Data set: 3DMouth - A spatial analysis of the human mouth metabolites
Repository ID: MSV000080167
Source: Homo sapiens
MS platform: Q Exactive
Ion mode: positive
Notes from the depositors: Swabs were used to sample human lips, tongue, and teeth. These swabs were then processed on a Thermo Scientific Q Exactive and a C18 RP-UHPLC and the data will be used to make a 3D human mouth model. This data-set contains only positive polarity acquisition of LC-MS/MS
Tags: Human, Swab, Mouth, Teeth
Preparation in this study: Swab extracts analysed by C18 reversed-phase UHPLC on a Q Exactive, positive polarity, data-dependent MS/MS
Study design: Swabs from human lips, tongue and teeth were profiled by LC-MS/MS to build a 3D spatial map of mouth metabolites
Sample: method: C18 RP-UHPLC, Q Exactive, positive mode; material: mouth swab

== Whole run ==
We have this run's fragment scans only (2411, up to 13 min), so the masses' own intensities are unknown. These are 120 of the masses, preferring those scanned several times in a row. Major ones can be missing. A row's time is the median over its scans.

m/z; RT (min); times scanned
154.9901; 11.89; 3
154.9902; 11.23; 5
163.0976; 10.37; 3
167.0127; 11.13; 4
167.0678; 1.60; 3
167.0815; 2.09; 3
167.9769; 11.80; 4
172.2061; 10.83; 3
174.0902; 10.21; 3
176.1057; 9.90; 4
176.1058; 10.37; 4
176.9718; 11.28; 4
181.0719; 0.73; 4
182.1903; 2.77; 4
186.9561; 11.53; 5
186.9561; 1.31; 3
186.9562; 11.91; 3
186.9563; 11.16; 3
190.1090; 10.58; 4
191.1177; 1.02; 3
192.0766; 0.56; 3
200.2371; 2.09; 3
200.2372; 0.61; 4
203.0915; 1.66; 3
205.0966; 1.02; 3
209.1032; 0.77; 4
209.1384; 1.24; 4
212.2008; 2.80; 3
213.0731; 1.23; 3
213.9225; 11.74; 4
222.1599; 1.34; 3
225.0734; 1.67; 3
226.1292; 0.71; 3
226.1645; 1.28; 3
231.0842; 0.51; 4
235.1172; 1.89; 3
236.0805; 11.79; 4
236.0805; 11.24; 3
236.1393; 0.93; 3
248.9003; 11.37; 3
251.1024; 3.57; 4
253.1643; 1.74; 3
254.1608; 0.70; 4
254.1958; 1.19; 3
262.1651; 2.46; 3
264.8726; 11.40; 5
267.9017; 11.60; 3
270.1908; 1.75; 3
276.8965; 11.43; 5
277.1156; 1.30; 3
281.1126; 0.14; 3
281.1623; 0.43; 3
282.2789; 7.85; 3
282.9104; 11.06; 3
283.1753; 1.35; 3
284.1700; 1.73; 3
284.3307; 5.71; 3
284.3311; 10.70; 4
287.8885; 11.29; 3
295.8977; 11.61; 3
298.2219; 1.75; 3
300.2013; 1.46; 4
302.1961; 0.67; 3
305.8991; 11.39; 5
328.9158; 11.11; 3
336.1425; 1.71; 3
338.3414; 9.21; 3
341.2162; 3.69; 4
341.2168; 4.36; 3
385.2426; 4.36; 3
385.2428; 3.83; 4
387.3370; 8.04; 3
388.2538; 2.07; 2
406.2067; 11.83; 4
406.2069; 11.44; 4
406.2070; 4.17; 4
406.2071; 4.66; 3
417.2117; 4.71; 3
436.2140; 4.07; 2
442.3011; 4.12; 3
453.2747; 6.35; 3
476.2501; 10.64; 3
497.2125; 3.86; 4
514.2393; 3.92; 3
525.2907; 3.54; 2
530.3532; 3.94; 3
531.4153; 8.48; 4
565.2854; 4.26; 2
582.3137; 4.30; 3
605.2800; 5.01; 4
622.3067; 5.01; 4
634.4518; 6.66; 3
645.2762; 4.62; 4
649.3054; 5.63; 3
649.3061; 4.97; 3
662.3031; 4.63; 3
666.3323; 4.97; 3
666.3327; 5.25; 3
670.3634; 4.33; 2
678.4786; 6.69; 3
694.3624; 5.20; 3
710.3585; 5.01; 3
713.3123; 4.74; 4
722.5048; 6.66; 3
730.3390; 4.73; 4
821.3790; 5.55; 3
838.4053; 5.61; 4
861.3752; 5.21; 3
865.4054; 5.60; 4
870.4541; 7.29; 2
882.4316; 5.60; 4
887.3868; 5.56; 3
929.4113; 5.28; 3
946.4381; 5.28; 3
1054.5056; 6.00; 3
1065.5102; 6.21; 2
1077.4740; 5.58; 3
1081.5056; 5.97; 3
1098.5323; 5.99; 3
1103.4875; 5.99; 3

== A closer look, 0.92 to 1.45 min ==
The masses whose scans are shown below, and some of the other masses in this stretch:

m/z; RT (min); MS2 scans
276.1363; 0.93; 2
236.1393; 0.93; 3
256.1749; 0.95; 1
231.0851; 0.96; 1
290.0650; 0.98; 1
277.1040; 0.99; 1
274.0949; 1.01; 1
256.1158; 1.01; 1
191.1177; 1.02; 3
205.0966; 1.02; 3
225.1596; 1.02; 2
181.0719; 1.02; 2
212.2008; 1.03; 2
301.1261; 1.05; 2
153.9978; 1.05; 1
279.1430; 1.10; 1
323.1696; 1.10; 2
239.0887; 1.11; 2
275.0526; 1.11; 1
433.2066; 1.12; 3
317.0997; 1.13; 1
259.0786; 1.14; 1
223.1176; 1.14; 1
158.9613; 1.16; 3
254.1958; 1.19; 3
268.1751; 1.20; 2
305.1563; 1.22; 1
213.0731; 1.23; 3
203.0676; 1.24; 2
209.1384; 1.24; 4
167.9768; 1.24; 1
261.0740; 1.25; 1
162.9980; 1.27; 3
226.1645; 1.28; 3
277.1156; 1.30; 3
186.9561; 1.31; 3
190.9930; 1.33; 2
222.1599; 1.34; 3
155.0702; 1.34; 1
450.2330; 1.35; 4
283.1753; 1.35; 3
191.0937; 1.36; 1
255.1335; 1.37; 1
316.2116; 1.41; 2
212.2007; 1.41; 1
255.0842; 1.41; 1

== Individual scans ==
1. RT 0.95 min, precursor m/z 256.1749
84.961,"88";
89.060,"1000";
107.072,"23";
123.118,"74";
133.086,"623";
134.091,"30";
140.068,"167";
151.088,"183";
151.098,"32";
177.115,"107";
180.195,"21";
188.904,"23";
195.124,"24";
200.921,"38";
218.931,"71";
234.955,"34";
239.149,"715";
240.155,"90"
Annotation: [M+NH4]+ of C10H22O6, probably pentaethylene glycol, OCCOCCOCCOCCOCCO. Estimated probability 0.88. Likely class: Organooxygen compounds.
Candidates for C10H22O6 [M+NH4]+, with the chance of each:
- pentaethylene glycol, OCCOCCOCCOCCOCCO, p=0.88
- none of these, p=0.12
Assigned peaks:
- 89.060 C4H9O2+ from *CCOCCO
- 123.118 C9H15+
- 239.149 C10H23O6+

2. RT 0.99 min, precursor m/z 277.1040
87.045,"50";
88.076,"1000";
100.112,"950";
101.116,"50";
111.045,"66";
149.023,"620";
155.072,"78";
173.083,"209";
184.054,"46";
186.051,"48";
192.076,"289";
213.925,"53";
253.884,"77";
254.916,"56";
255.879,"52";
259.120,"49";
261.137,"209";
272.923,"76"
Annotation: Elutes with scan 1, and the two masses fit one molecule, C10H22O6, as [M+NH4]+ there and [M+K]+ here. Going by this scan only: Small ions: 100.112 C6H14N+, 88.076 C4H10NO+.

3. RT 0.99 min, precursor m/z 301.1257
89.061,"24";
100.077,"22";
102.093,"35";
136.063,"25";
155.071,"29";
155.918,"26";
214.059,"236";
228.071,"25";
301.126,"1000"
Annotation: Likely formula C13H18N4O3 ([M+Na]+, ion C13H18N4NaO3+). This ion alone may not settle the call. Estimated probability 0.75.
Assigned peaks:
- 100.077 C5H10NO+
- 102.093 C5H12NO+
- 214.059 C9H9N3NaO2+
- 301.126 precursor

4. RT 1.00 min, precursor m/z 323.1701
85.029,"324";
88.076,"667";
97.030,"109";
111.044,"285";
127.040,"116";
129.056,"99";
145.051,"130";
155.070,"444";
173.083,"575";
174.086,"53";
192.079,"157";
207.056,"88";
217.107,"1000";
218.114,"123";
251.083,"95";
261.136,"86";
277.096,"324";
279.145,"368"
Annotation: Ion formula probably C14H27O8+. Estimated probability 0.89.
Assigned peaks:
- 85.029 C4H5O2+
- 97.030 C5H5O2+
- 111.044 C6H7O2+
- 127.040 C6H7O3+
- 129.056 C6H9O3+
- 145.051 C6H9O4+
- 217.107 C10H17O5+
- 261.136 C12H21O6+
- 279.145 C12H23O7+

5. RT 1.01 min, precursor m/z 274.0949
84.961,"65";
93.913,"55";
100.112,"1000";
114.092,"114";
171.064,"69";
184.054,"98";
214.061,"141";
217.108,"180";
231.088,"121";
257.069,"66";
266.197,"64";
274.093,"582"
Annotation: Formula candidates: C10H17N3O4P+, score 0.28. Mass differences fit HNCO to 231.088. Small ions: 100.112 C6H14N+.

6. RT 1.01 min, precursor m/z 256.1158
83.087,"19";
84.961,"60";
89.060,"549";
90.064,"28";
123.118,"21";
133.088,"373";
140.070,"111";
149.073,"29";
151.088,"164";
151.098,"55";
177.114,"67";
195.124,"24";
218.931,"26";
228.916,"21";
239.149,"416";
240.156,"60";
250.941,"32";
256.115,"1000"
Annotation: Likely formula C10H19NO5 ([M+Na]+, ion C10H19NNaO5+). A better scan would help confirm this. Estimated probability 0.85.
Assigned peaks:
- 89.060 C4H9O2+
- 151.098 C6H15O4+
- 256.115 precursor

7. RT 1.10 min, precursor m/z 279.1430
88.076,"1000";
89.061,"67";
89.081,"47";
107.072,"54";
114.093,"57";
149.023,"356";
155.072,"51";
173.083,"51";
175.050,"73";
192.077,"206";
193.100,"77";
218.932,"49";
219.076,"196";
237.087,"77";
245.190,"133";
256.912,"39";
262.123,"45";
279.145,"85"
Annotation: Comes out with scan 3, and together they fit one molecule, C13H18N4O3, as [M+Na]+ there and [M+H]+ here. That would make the ion C13H19N4O3+.
Assigned peaks:
- 88.076 C4H10NO+
- 107.072 C4H11O3+
- 114.093 C6H12NO+
- 149.023 C8H5O3+
- 173.083 C9H9N4+
- 175.050 C9H7N2O2+
- 192.077 C9H10N3O2+
- 219.076 C11H11N2O3+
- 279.145 precursor

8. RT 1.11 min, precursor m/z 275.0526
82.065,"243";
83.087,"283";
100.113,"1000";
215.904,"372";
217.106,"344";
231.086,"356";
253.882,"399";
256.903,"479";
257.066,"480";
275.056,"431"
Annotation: Unassigned.

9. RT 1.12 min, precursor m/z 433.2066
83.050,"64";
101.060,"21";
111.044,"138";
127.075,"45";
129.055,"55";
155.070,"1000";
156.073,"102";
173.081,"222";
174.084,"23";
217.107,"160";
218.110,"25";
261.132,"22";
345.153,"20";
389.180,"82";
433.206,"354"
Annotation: Tentatively 1,4,7,14,17,20-hexaoxacyclohexacosane-8,13,21,26-tetrone, O=C1CCCCC(=O)OCCOCCOC(=O)CCCCC(=O)OCCOCCO1 (C20H32O10, [M+H]+). Estimated probability 0.67. Likely class: Carboxylic acids and derivatives.
Candidates for C20H32O10 [M+H]+, with the chance of each:
- 1,4,7,14,17,20-hexaoxacyclohexacosane-8,13,21,26-tetrone, O=C1CCCCC(=O)OCCOCCOC(=O)CCCCC(=O)OCCOCCO1, p=0.67
- none of these, p=0.33
Assigned peaks:
- 83.050 C5H7O+
- 111.044 C6H7O2+
- 127.075 C7H11O2+
- 129.055 C6H9O3+
- 173.081 C8H13O4+
- 217.107 C10H17O5+
- 389.180 C18H29O9+
- 433.206 precursor

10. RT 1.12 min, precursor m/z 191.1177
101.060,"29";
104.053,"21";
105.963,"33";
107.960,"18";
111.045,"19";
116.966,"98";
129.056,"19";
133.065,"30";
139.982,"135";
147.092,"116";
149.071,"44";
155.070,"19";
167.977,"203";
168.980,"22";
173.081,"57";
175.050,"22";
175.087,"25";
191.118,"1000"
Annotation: Ion formula probably C11H15N2O+. A better scan would help confirm this.

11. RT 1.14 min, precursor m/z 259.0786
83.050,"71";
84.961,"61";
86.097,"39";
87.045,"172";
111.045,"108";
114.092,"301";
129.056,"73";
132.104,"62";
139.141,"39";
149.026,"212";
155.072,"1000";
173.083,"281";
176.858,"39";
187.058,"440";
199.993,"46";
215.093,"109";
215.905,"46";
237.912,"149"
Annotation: Small ions: 132.104 C6H14NO2+, 87.045 C4H7O2+.

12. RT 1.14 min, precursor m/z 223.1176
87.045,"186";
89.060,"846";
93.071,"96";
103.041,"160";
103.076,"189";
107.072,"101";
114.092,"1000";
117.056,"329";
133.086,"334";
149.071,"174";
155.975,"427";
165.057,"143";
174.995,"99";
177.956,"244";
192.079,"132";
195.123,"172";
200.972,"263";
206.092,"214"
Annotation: The ion is C9H19O6+.

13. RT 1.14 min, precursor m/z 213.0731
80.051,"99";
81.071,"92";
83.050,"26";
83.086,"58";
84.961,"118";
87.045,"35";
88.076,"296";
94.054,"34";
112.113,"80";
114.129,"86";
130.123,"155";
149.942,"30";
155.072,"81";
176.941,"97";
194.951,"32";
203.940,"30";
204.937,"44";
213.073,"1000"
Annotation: Ion formula probably C8H14NaO5+. A better scan would help confirm this.

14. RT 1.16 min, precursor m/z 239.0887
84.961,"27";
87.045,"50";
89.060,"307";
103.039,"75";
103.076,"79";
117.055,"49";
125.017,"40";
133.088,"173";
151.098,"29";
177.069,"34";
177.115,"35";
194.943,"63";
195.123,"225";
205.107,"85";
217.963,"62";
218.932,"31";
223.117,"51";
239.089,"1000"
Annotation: Tentatively Lactone G (AA-DEG), O=C1CCCCC(=O)OCCOCCO1 (C10H16O5, [M+Na]+). This ion alone may not settle the call. Estimated probability 0.58.
Assigned peaks:
- 87.045 C4H7O2+
- 89.060 C4H9O2+
- 103.039 C4H7O3+
- 103.076 C5H11O2+
- 117.055 C5H9O3+
- 151.098 C6H15O4+
- 239.089 precursor

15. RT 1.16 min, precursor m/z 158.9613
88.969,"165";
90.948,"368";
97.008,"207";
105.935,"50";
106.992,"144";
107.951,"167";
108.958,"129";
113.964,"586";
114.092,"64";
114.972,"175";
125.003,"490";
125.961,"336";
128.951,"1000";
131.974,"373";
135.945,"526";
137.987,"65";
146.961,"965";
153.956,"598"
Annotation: Reads as inorganic or metal-containing ion. Estimated probability 0.80.

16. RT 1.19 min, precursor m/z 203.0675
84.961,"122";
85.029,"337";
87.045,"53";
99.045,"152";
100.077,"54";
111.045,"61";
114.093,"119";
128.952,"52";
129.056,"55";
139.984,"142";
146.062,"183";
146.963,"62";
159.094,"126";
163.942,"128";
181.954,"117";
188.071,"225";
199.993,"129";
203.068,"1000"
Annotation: Small ions: 87.045 C4H7O2+, 85.029 C4H5O2+.

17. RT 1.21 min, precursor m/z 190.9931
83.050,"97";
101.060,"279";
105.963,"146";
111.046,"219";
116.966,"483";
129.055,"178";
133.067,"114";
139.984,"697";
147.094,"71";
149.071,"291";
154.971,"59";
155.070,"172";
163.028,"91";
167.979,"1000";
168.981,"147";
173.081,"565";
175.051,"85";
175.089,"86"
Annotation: Reads as inorganic or metal-containing ion. A better scan would help confirm this. Estimated probability 0.78.

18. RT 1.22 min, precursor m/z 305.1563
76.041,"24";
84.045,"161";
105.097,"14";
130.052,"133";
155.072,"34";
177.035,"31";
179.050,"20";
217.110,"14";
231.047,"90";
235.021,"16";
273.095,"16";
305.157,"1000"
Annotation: Ion formula probably C12H26NaO7+. A better scan would help confirm this.

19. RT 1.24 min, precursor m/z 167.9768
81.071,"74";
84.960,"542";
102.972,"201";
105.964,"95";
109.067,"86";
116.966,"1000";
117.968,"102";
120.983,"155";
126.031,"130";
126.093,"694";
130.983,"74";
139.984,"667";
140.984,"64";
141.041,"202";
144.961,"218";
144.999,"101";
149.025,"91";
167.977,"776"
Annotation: Reads as inorganic or metal-containing ion. Estimated probability 0.80.

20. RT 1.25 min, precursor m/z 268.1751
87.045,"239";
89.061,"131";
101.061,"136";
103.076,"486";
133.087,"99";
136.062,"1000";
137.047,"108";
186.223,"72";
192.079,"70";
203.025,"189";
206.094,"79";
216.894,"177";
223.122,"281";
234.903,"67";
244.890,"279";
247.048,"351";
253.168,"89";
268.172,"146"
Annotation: The ion is C11H26NO6+. A better scan would help confirm this. Estimated probability 0.95.
Assigned peaks:
- 87.045 C4H7O2+
- 89.061 C4H9O2+
- 101.061 C5H9O2+
- 103.076 C5H11O2+

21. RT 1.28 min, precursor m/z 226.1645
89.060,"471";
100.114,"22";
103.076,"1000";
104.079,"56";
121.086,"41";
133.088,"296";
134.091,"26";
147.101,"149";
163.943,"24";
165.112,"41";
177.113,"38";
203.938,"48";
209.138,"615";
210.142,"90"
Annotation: [M+NH4]+ of C9H20O5, probably COCCOCCOCCOCCO. Estimated probability 0.81. Likely class: Organooxygen compounds.
Candidates for C9H20O5 [M+NH4]+, with the chance of each:
- COCCOCCOCCOCCO, p=0.81
- none of these, p=0.19
Assigned peaks:
- 89.060 C4H9O2+
- 103.076 C5H11O2+ from *CCOCCOC
- 121.086 C5H13O3+
- 147.101 C7H15O3+ from *CCOCCOCCOC
- 165.112 C7H17O4+
- 209.138 C9H21O5+

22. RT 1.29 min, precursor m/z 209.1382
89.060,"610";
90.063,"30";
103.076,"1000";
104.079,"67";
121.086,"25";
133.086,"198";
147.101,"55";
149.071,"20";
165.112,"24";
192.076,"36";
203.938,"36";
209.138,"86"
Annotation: Comes out with scan 21, and together they fit one molecule, C9H20O5, as [M+NH4]+ there and [M+H]+ here. Tentatively COCCOCCOCCOCCO or a related isomer (C9H20O5, [M+H]+). Estimated probability 0.53. Likely class: Organooxygen compounds.
Candidates for C9H20O5 [M+H]+, with the chance of each:
- COCCOCCOCCOCCO, p=0.49
- none of these, p=0.51
Assigned peaks:
- 89.060 C4H9O2+
- 103.076 C5H11O2+
- 147.101 C7H15O3+
- 209.138 precursor

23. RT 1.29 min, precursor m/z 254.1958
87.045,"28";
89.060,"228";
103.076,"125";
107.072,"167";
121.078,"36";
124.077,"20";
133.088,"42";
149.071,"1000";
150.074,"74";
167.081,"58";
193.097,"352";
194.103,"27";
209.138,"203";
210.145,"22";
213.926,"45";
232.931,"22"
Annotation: Ion formula probably C11H28NO5+. A better scan would help confirm this. Much of the strong signal is not assigned to this ion.

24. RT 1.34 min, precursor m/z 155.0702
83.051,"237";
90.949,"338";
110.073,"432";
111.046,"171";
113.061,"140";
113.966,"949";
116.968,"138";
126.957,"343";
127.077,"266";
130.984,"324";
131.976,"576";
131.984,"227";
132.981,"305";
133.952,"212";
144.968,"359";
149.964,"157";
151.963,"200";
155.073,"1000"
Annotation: Small ions: 113.061 C6H9O2+, 111.046 C6H7O2+, 83.051 C5H7O+.

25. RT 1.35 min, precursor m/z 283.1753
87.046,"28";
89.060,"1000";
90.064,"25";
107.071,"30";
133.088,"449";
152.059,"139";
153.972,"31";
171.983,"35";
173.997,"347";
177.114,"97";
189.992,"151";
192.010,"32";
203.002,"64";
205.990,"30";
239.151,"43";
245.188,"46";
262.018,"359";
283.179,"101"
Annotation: Tentatively Hexaethylene glycol, OCCOCCOCCOCCOCCOCCO or a related isomer (C12H26O7, [M+H]+). Estimated probability 0.59.
Candidates for C12H26O7 [M+H]+, with the chance of each:
- Hexaethylene glycol, OCCOCCOCCOCCOCCOCCO, p=0.40
- none of these, p=0.60
Assigned peaks:
- 89.060 C4H9O2+
- 177.114 C8H17O4+
- 239.151 C10H23O6+
- 283.179 precursor

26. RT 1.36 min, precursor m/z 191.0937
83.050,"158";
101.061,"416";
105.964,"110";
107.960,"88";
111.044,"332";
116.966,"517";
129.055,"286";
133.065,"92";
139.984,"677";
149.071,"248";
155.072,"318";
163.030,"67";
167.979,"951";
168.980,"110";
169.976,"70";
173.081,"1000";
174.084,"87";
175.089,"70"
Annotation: Small ions: 101.061 C5H9O2+.

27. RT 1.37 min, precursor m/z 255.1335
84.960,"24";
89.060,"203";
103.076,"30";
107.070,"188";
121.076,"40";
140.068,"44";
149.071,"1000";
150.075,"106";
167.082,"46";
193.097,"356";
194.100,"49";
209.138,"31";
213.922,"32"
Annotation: Tentatively Cc1ccc(NC(=O)OCCOCCO)cc1N or a related isomer (C12H18N2O4, [M+H]+). Estimated probability 0.51. Likely class: Benzene and substituted derivatives.
Candidates for C12H18N2O4 [M+H]+, with the chance of each:
- Cc1ccc(NC(=O)OCCOCCO)cc1N, p=0.39
- Cc1ccc(N)cc1NC(=O)OCCOCCO, p=0.21
- Cc1c(N)cccc1NC(=O)OCCOCCO, p=0.15
- none of these, p=0.25
Assigned peaks:
- 89.060 C4H9O2+
- 107.070 C4H11O3+
- 149.071 C8H9N2O+
- 167.082 C8H11N2O2+
- 193.097 C10H13N2O2+

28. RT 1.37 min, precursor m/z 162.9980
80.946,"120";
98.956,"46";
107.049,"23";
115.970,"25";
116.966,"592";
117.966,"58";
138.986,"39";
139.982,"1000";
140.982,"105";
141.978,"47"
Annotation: Reads as inorganic or metal-containing ion. Estimated probability 0.80.

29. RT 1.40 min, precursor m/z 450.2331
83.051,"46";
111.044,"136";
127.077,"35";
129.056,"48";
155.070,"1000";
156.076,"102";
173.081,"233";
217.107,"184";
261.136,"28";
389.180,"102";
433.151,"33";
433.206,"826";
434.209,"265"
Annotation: [M+NH4]+ of C20H32O10, probably 1,4,7,14,17,20-hexaoxacyclohexacosane-8,13,21,26-tetrone, O=C1CCCCC(=O)OCCOCCOC(=O)CCCCC(=O)OCCOCCO1. Estimated probability 0.74. Likely class: Carboxylic acids and derivatives.
Candidates for C20H32O10 [M+NH4]+, with the chance of each:
- 1,4,7,14,17,20-hexaoxacyclohexacosane-8,13,21,26-tetrone, O=C1CCCCC(=O)OCCOCCOC(=O)CCCCC(=O)OCCOCCO1, p=0.74
- none of these, p=0.26
Assigned peaks:
- 83.051 C5H7O+
- 111.044 C6H7O2+
- 129.056 C6H9O3+
- 173.081 C8H13O4+
- 217.107 C10H17O5+
- 389.180 C18H29O9+
- 433.206 C20H33O10+

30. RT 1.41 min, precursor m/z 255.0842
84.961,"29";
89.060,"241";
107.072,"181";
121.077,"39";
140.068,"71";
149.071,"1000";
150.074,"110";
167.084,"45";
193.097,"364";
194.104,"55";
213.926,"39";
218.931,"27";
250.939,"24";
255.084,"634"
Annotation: Ion formula probably C10H16NaO6+. This ion alone may not settle the call. Much of the strong signal is not assigned to this ion.

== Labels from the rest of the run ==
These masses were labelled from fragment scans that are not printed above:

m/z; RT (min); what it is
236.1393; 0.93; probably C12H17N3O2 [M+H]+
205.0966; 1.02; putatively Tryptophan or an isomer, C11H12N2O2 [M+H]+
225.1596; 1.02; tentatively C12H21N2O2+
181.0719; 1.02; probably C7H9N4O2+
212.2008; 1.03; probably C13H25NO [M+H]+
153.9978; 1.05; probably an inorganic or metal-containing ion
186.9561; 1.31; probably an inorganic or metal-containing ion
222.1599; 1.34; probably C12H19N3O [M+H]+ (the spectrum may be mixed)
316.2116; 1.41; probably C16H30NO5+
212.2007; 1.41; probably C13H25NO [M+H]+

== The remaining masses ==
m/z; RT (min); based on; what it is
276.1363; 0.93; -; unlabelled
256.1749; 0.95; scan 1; likely pentaethylene glycol, C10H22O6 [M+NH4]+, usually a lab contaminant
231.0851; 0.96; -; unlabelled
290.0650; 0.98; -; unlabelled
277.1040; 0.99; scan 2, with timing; probably [M+K]+ of the molecule that gives 256.1749 (likely pentaethylene glycol), usually a lab contaminant
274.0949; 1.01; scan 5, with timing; probably [M+K]+ of the molecule that gives 236.1393 (C12H17N3O2)
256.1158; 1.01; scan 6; probably C10H19NO5 [M+Na]+
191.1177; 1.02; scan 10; tentatively C11H15N2O+
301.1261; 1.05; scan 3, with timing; probably [M+Na]+ of the molecule that gives 279.1430 (C13H18N4O3)
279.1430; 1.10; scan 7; probably C13H18N4O3 [M+H]+
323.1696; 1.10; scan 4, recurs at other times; tentatively C14H27O8+ (perhaps background, or a peak's tail)
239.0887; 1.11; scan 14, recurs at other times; tentatively Lactone G (AA-DEG), C10H16O5 [M+Na]+, usually a lab contaminant (perhaps background, or a peak's tail)
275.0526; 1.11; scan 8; unlabelled
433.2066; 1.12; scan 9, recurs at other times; tentatively 1,4,7,14,17,20-hexaoxacyclohexacosane-8,13,21,26-tetrone, C20H32O10 [M+H]+, usually a lab contaminant (perhaps background, or a peak's tail)
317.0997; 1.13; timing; probably [M+K]+ of the molecule that gives 279.1430 (C13H18N4O3)
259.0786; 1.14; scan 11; unlabelled
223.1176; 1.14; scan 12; probably C9H19O6+
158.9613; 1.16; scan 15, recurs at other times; probably an inorganic or metal-containing ion (perhaps background, or a peak's tail)
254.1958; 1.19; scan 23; tentatively C11H28NO5+ (the spectrum may be mixed)
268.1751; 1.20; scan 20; probably C11H26NO6+
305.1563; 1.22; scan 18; tentatively C12H26NaO7+
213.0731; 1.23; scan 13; tentatively C8H14NaO5+
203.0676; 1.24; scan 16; unlabelled
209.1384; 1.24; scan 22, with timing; probably [M+H]+ of the molecule that gives 226.1645 (likely COCCOCCOCCOCCO), usually a lab contaminant
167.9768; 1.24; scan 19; probably an inorganic or metal-containing ion
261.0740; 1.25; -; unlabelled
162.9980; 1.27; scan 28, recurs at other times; probably an inorganic or metal-containing ion (perhaps background, or a peak's tail)
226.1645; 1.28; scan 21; likely COCCOCCOCCOCCO, C9H20O5 [M+NH4]+, usually a lab contaminant
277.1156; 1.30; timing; probably [M+Na]+ of the molecule that gives 255.1335 (tentatively Cc1ccc(NC(=O)OCCOCCO)cc1N or an isomer)
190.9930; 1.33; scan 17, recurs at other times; probably an inorganic or metal-containing ion (perhaps background, or a peak's tail)
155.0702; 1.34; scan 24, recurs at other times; unlabelled (perhaps background, or a peak's tail)
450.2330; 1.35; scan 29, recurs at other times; likely 1,4,7,14,17,20-hexaoxacyclohexacosane-8,13,21,26-tetrone, C20H32O10 [M+NH4]+, usually a lab contaminant (perhaps background, or a peak's tail)
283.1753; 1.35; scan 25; tentatively Hexaethylene glycol or an isomer, C12H26O7 [M+H]+, usually a lab contaminant
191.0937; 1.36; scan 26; unlabelled
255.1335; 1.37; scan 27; tentatively Cc1ccc(NC(=O)OCCOCCO)cc1N or an isomer, C12H18N2O4 [M+H]+
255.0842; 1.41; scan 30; tentatively C10H16NaO6+ (the spectrum may be mixed)

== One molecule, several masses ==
- At 0.93 min, 2 masses probably come from one molecule, C12H17N3O2: 236.1393 [M+H]+ and 274.0949 [M+K]+.
- At 0.95 min, 2 masses probably come from one molecule, likely pentaethylene glycol (C10H22O6), usually a lab contaminant: 256.1749 [M+NH4]+ and 277.1040 [M+K]+.
- At 1.10 min, 3 masses probably come from one molecule, C13H18N4O3: 279.1430 [M+H]+, 301.1261 [M+Na]+ and 317.0997 [M+K]+.
- At 1.28 min, 2 masses probably come from one molecule, likely COCCOCCOCCOCCO (C9H20O5), usually a lab contaminant: 226.1645 [M+NH4]+ and 209.1384 [M+H]+.
- At 1.37 min, 2 masses probably come from one molecule, tentatively Cc1ccc(NC(=O)OCCOCCO)cc1N or an isomer (C12H18N2O4): 255.1335 [M+H]+ and 277.1156 [M+Na]+.